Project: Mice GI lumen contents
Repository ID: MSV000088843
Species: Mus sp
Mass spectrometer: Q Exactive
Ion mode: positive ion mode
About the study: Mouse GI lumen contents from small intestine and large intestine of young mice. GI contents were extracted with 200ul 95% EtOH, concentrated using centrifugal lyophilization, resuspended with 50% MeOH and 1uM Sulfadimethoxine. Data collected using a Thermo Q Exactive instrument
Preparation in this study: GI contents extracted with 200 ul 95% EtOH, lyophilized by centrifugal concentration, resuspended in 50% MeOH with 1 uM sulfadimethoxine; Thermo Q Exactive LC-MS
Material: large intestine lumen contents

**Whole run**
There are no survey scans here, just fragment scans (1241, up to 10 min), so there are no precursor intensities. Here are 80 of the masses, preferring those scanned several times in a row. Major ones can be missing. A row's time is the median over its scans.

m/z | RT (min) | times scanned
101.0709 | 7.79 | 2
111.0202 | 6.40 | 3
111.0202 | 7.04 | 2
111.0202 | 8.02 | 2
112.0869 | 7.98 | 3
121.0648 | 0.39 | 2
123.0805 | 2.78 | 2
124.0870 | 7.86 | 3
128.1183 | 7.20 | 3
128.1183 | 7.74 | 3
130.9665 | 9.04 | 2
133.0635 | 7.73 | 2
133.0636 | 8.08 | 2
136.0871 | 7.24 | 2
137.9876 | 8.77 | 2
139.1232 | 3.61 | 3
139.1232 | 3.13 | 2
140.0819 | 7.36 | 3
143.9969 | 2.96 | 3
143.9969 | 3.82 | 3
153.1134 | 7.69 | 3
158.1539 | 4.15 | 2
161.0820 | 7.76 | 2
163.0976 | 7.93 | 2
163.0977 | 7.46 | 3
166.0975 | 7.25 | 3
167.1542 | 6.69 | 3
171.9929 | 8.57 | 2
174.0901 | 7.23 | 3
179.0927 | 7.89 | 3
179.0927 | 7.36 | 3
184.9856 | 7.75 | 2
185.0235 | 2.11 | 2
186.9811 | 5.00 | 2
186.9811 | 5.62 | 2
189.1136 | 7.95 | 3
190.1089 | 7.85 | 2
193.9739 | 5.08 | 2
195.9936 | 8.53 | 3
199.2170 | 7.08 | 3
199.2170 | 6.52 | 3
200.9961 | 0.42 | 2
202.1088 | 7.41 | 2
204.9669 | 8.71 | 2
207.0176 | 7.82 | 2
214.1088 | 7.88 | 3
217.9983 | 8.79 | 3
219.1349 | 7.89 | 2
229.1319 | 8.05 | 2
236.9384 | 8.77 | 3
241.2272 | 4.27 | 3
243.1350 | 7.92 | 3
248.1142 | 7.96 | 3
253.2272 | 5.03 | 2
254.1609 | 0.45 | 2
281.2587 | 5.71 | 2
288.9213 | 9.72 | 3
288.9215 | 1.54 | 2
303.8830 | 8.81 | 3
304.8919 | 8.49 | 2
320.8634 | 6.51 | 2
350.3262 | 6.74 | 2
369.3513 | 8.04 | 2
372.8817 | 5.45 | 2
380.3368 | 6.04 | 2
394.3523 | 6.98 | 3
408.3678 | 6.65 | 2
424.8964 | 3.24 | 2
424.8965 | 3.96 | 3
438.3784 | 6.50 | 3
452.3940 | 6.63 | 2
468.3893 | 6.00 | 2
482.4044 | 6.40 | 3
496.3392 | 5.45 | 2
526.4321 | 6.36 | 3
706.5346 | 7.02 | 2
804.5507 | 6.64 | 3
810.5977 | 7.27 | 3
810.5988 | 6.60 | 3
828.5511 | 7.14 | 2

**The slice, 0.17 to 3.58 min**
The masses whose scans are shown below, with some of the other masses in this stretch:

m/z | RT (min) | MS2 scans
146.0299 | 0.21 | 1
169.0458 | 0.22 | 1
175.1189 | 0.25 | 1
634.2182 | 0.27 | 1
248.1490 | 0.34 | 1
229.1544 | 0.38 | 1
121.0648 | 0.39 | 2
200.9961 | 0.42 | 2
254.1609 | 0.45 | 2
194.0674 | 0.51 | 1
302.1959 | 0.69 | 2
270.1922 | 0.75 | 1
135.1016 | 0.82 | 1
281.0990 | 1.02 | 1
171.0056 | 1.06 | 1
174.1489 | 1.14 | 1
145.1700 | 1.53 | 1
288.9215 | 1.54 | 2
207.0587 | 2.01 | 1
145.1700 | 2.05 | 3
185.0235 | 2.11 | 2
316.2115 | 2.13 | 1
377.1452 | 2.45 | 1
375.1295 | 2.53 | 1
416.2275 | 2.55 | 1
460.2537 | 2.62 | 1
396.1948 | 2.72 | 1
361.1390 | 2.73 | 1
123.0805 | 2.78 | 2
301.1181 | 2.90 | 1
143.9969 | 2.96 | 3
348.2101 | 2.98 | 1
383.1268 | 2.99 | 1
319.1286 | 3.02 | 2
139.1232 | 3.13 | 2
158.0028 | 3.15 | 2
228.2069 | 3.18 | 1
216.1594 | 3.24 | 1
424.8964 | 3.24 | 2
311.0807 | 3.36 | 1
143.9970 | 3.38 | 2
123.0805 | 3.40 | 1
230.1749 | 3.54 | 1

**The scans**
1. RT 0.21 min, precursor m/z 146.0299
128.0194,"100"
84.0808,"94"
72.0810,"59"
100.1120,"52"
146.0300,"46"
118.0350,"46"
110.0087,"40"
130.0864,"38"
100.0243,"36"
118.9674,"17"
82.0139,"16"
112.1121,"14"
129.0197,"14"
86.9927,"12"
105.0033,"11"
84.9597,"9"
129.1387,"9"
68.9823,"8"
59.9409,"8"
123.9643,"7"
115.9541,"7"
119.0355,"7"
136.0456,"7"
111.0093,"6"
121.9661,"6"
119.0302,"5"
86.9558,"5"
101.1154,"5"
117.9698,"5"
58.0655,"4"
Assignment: Likely magnesium adduct ion: MgC3H8NO4+. Estimated probability 0.67.

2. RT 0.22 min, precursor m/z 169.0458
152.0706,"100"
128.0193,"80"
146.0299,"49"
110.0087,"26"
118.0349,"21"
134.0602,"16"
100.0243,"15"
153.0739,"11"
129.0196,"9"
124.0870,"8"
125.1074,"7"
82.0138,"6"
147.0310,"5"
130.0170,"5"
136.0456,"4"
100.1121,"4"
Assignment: Unassigned.

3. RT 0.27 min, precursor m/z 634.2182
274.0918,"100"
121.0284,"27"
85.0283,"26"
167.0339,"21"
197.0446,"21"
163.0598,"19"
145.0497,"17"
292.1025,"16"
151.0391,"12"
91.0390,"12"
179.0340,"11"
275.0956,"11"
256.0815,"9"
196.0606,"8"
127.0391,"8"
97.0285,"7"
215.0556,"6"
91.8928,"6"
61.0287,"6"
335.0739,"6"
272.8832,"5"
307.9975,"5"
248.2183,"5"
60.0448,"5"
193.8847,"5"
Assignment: Likely formula C23H39NO19 ([M+H]+, ion C23H40NO19+). Estimated probability 0.98.
Assigned peaks: m/z 292.1025 C11H18NO8+; m/z 274.0918 C11H16NO7+; m/z 256.0815 C11H14NO6+; m/z 215.0556 C9H11O6+; m/z 197.0446 C9H9O5+; m/z 196.0606 C9H10NO4+; m/z 179.0340 C9H7O4+; m/z 167.0339 C8H7O4+; m/z 163.0598 C6H11O5+; m/z 151.0391 C8H7O3+; m/z 145.0497 C6H9O4+; m/z 127.0391 C6H7O3+; m/z 121.0284 C7H5O2+; m/z 97.0285 C5H5O2+; m/z 91.0390 C3H7O3+; m/z 85.0283 C4H5O2+; m/z 61.0287 C2H5O2+; m/z 60.0448 C2H6NO+

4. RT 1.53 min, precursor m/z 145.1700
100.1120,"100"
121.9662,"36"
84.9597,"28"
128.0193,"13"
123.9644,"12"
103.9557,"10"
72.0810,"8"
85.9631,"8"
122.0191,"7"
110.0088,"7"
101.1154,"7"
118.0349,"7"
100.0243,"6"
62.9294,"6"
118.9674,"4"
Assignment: Likely formula C8H20N2 ([M+H]+, ion C8H21N2+). Estimated probability 0.90. Class: Organonitrogen compounds.
Possible structures for C8H20N2 [M+H]+ (probability): N,N'-diethylbutane-1,4-diamine, CCNCCCCNCC, p=0.27; not listed, p=0.73
Assigned peaks: m/z 100.1120 C6H14N+ loss of C2H7N; m/z 72.0810 C4H10N+ loss of C4H11N

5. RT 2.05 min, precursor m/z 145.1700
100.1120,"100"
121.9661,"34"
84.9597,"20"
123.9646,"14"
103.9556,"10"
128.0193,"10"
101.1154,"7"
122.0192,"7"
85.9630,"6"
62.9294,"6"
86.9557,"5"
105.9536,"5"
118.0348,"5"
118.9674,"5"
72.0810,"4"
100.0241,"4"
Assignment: Likely formula C8H20N2 ([M+H]+, ion C8H21N2+). Estimated probability 0.91.
Possible structures for C8H20N2 [M+H]+ (probability): N,N'-diethylbutane-1,4-diamine, CCNCCCCNCC, p=0.27; not listed, p=0.73
Assigned peaks: m/z 100.1120 C6H14N+ loss of C2H7N; m/z 72.0810 C4H10N+ loss of C4H11N

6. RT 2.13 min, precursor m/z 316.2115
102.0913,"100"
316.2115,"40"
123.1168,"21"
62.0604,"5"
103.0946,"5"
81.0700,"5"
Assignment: Likely formula C16H29NO5 ([M+H]+, ion C16H30NO5+). Estimated probability 0.92. Class: Fatty Acyls.
Possible structures for C16H29NO5 [M+H]+ (probability): COC(=O)CCC(=O)OCCN1C(C)(C)CC(O)CC1(C)C, p=0.11; CC1(C)CC(OC(=O)CCCC(=O)O)CC(C)(C)N1CCO (in silico), p=0.03; COC(=O)CCC(=O)OC1CC(C)(C)N(CCO)C(C)(C)C1 (in silico), p=0.03; not listed, p=0.83
Assigned peaks: m/z 316.2115 C16H30NO5+ (precursor); m/z 123.1168 C9H15+; m/z 102.0913 C5H12NO+; m/z 81.0700 C6H9+; m/z 62.0604 C2H8NO+

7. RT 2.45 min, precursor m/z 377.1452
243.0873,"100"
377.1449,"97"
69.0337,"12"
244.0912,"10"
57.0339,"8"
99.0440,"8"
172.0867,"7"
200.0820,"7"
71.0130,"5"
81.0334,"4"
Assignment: Riboflavin, C17H20N4O6, [M+H]+, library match (level 2). SMILES Cc1cc2nc3c(=O)[nH]c(=O)nc-3n(CC(O)C(O)C(O)CO)c2cc1C.
Assigned peaks: m/z 377.1449 C17H21N4O6+ (precursor); m/z 200.0820 C11H10N3O+; m/z 172.0867 C10H10N3+; m/z 99.0440 C5H7O2+; m/z 81.0334 C5H5O+; m/z 71.0130 C3H3O2+; m/z 69.0337 C4H5O+; m/z 57.0339 C3H5O+

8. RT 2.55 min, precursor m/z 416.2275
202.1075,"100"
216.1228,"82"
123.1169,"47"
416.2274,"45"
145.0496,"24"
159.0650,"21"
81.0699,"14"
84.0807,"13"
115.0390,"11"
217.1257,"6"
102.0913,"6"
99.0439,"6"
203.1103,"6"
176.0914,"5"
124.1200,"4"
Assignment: Likely formula C20H33NO8 ([M+H]+, ion C20H34NO8+). Estimated probability 0.95.
Assigned peaks: m/z 416.2274 C20H34NO8+ (precursor); m/z 216.1228 C10H18NO4+; m/z 202.1075 C9H16NO4+; m/z 176.0914 C7H14NO4+; m/z 159.0650 C7H11O4+; m/z 145.0496 C6H9O4+; m/z 123.1169 C9H15+; m/z 115.0390 C5H7O3+; m/z 102.0913 C5H12NO+; m/z 99.0439 C5H7O2+; m/z 84.0807 C5H10N+; m/z 81.0699 C6H9+

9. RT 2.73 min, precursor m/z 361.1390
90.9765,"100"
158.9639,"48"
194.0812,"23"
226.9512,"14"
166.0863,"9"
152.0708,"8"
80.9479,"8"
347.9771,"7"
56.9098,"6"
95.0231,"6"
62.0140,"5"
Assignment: Ion formula C18H21N2O6+; adduct and structure open. This scan alone may not settle the call. Some main peaks are unassigned, so the spectrum may be mixed.

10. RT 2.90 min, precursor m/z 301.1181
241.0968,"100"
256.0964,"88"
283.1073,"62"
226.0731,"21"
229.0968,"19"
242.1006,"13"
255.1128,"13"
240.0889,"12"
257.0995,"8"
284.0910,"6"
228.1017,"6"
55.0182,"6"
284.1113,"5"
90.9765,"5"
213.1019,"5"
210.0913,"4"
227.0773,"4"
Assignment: Ion formula C16H17N2O4+; adduct and structure open. Estimated probability 1.00.
Assigned peaks: m/z 284.0910 C16H14NO4+ loss of NH3; m/z 283.1073 C16H15N2O3+ loss of H2O; m/z 256.0964 C15H14NO3+ loss of CH3NO; m/z 255.1128 C15H15N2O2+ loss of CH2O2; m/z 241.0968 C14H13N2O2+ loss of C2H4O2; m/z 240.0889 C14H12N2O2+•; m/z 229.0968 C13H13N2O2+ loss of C3H4O2; m/z 228.1017 C14H14NO2+ loss of C2H3NO2; m/z 226.0731 C13H10N2O2+•; m/z 213.1019 C13H13N2O+ loss of C3H4O3; m/z 210.0913 C14H12NO+ loss of C2H5NO3; m/z 55.0182 C3H3O+

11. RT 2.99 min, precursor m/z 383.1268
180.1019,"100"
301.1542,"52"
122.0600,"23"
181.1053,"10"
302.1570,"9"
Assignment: By mass alone: 122.0600 C7H8NO+. Tentative formulas, best first: C17H23N2O6S+ 0.40.

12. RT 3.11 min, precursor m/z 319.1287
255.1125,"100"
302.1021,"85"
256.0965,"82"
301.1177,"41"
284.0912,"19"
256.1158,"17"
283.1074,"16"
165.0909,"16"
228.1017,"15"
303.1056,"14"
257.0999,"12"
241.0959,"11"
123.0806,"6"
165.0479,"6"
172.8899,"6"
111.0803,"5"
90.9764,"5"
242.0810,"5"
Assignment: Likely formula C16H18N2O5 ([M+H]+, ion C16H19N2O5+). Estimated probability 0.88.
Possible structures for C16H18N2O5 [M+H]+ (probability): C=CC1=C(C)C(=O)NC1=CC1(O)NC(=O)C(CCC(=O)O)=C1C, p=0.16; C=CC1=C(C)C(=O)NC1(O)C=C1NC(=O)C(CCC(=O)O)=C1C, p=0.15; C=CC1=C(C)C(O)(C=C2NC(=O)C(CCC(=O)O)=C2C)NC1=O, p=0.12; C=CC1=C(C)C(=CC2(O)NC(=O)C(CCC(=O)O)=C2C)NC1=O, p=0.12; not listed, p=0.45
Assigned peaks: m/z 302.1021 C16H16NO5+ loss of NH3; m/z 301.1177 C16H17N2O4+ loss of H2O; m/z 284.0912 C16H14NO4+ loss of H2O + NH3; m/z 283.1074 C16H15N2O3+ loss of 2 H2O; m/z 256.0965 C15H14NO3+ loss of CH5NO2; m/z 255.1125 C15H15N2O2+ loss of CH2O2 + H2O; m/z 242.0810 C14H12NO3+ loss of C2H7NO2; m/z 228.1017 C14H14NO2+ loss of C2H5NO3; m/z 165.0909 C10H13O2+; m/z 123.0806 C8H11O+; m/z 111.0803 C7H11O+

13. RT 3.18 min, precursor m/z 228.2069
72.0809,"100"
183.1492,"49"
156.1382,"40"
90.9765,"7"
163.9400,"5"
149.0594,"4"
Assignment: Ion formula C12H26N3O+; adduct and structure open. Estimated probability 0.92.
Assigned peaks: m/z 183.1492 C10H19N2O+ loss of C2H7N; m/z 156.1382 C9H18NO+ loss of C3H8N2; m/z 72.0809 C4H10N+

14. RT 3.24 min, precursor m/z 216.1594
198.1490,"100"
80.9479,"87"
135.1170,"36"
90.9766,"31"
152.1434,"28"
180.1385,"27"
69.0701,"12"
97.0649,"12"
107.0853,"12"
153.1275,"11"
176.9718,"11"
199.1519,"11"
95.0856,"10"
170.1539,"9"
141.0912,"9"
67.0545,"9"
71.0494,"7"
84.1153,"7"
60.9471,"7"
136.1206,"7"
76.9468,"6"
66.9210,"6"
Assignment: Ion formula C11H22NO3+; adduct and structure open. Estimated probability 1.00.
Assigned peaks: m/z 198.1490 C11H20NO2+ loss of H2O; m/z 180.1385 C11H18NO+ loss of 2 H2O; m/z 170.1539 C10H20NO+ loss of CH2O2; m/z 153.1275 C10H17O+ loss of CH5NO2; m/z 152.1434 C10H18N+ loss of CH2O2 + H2O; m/z 141.0912 C8H13O2+ loss of C3H9NO; m/z 135.1170 C10H15+; m/z 107.0853 C8H11+; m/z 97.0649 C6H9O+; m/z 95.0856 C7H11+; m/z 71.0494 C4H7O+; m/z 69.0701 C5H9+; m/z 67.0545 C5H7+

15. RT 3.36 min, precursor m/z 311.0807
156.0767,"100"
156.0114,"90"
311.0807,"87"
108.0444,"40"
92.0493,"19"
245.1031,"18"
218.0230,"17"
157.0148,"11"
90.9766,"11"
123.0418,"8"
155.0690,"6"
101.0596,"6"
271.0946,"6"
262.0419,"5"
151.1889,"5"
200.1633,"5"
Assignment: Neutral formula C12H14N4O4S ([M+H]+); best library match Sulfadimethoxine, SMILES COc1cc(NS(=O)(=O)c2ccc(N)cc2)nc(OC)n1. The spectrum does not separate it from Sulfadoxine (COc1ncnc(NS(=O)(=O)c2ccc(N)cc2)c1OC).
Assigned peaks: m/z 311.0807 C12H15N4O4S+ (precursor); m/z 245.1031 C12H13N4O2+ loss of H2O2S; m/z 218.0230 C6H8N3O4S+ loss of C6H7N; m/z 156.0767 C6H10N3O2+; m/z 156.0114 C6H6NO2S+; m/z 108.0444 C6H6NO+; m/z 92.0493 C6H6N+

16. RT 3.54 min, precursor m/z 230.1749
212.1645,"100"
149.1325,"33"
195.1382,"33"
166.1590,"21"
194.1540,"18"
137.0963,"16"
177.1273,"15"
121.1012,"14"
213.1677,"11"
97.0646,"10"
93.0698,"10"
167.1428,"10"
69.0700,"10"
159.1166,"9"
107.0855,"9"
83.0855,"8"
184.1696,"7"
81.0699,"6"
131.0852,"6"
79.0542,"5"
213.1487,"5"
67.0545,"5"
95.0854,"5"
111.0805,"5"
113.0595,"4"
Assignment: Likely formula C12H23NO3 ([M+H]+, ion C12H24NO3+). Estimated probability 0.96. Class: Fatty Acyls.
Possible structures for C12H23NO3 [M+H]+ (probability): 12-amino-12-oxododecanoic acid, NC(=O)CCCCCCCCCCC(=O)O (in silico), p=0.21; not listed, p=0.79
Assigned peaks: m/z 213.1487 C12H21O3+ loss of NH3; m/z 212.1645 C12H22NO2+ loss of H2O; m/z 195.1382 C12H19O2+ loss of H2O + NH3; m/z 194.1540 C12H20NO+ loss of 2 H2O; m/z 184.1696 C11H22NO+ loss of CH2O2; m/z 177.1273 C12H17O+ loss of 2 H2O + NH3; m/z 167.1428 C11H19O+ loss of CH5NO2; m/z 166.1590 C11H20N+ loss of CH2O2 + H2O; m/z 159.1166 C12H15+; m/z 149.1325 C11H17+; m/z 137.0963 C9H13O+; m/z 131.0852 C10H11+; m/z 121.1012 C9H13+; m/z 113.0595 C6H9O2+; m/z 111.0805 C7H11O+; m/z 107.0855 C8H11+; m/z 97.0646 C6H9O+; m/z 95.0854 C7H11+; m/z 93.0698 C7H9+; m/z 83.0855 C6H11+; m/z 81.0699 C6H9+; m/z 79.0542 C6H7+; m/z 69.0700 C5H9+; m/z 67.0545 C5H7+

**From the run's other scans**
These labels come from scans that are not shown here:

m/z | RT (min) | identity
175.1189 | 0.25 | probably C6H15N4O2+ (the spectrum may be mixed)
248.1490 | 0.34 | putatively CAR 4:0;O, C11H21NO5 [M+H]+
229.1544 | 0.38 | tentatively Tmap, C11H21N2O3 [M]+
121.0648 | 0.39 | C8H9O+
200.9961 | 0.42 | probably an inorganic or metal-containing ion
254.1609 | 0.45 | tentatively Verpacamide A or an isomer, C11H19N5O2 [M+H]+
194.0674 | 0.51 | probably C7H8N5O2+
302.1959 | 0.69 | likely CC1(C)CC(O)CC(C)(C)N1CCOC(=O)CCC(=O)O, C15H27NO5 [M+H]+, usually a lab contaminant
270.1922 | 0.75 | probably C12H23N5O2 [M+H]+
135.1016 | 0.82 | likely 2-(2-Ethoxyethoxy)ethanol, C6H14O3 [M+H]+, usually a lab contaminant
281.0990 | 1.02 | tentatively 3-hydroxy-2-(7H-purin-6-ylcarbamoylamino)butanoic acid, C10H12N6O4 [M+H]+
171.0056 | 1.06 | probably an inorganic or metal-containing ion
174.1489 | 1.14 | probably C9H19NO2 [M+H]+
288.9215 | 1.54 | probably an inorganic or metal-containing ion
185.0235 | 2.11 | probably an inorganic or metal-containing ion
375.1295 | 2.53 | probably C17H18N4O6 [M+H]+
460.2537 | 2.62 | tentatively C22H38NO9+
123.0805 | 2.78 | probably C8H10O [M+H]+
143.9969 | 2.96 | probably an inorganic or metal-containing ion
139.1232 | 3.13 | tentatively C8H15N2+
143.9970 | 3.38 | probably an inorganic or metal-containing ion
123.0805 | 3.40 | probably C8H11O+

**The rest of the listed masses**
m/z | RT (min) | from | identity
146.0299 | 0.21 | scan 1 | probably a magnesium adduct ion
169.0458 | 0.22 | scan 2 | not assigned
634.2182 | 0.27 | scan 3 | probably C23H39NO19 [M+H]+
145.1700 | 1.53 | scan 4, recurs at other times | probably C8H20N2 [M+H]+ (perhaps background, or a peak's tail)
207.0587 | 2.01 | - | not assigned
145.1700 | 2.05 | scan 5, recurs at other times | probably C8H20N2 [M+H]+ (perhaps background, or a peak's tail)
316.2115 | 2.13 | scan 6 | probably C16H29NO5 [M+H]+
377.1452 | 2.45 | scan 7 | putatively Riboflavin, C17H20N4O6 [M+H]+
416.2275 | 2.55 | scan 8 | probably C20H33NO8 [M+H]+
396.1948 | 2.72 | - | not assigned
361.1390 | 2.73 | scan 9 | probably C18H21N2O6+ (the spectrum may be mixed)
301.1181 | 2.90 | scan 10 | C16H17N2O4+
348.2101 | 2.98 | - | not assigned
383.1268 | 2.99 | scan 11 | not assigned
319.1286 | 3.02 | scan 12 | probably C16H18N2O5 [M+H]+
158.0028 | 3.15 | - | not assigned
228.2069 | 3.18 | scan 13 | C12H26N3O+
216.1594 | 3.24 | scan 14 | C11H22NO3+
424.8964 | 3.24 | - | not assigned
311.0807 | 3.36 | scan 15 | putatively Sulfadimethoxine or an isomer, C12H14N4O4S [M+H]+, often an added standard
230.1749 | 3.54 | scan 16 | probably C12H23NO3 [M+H]+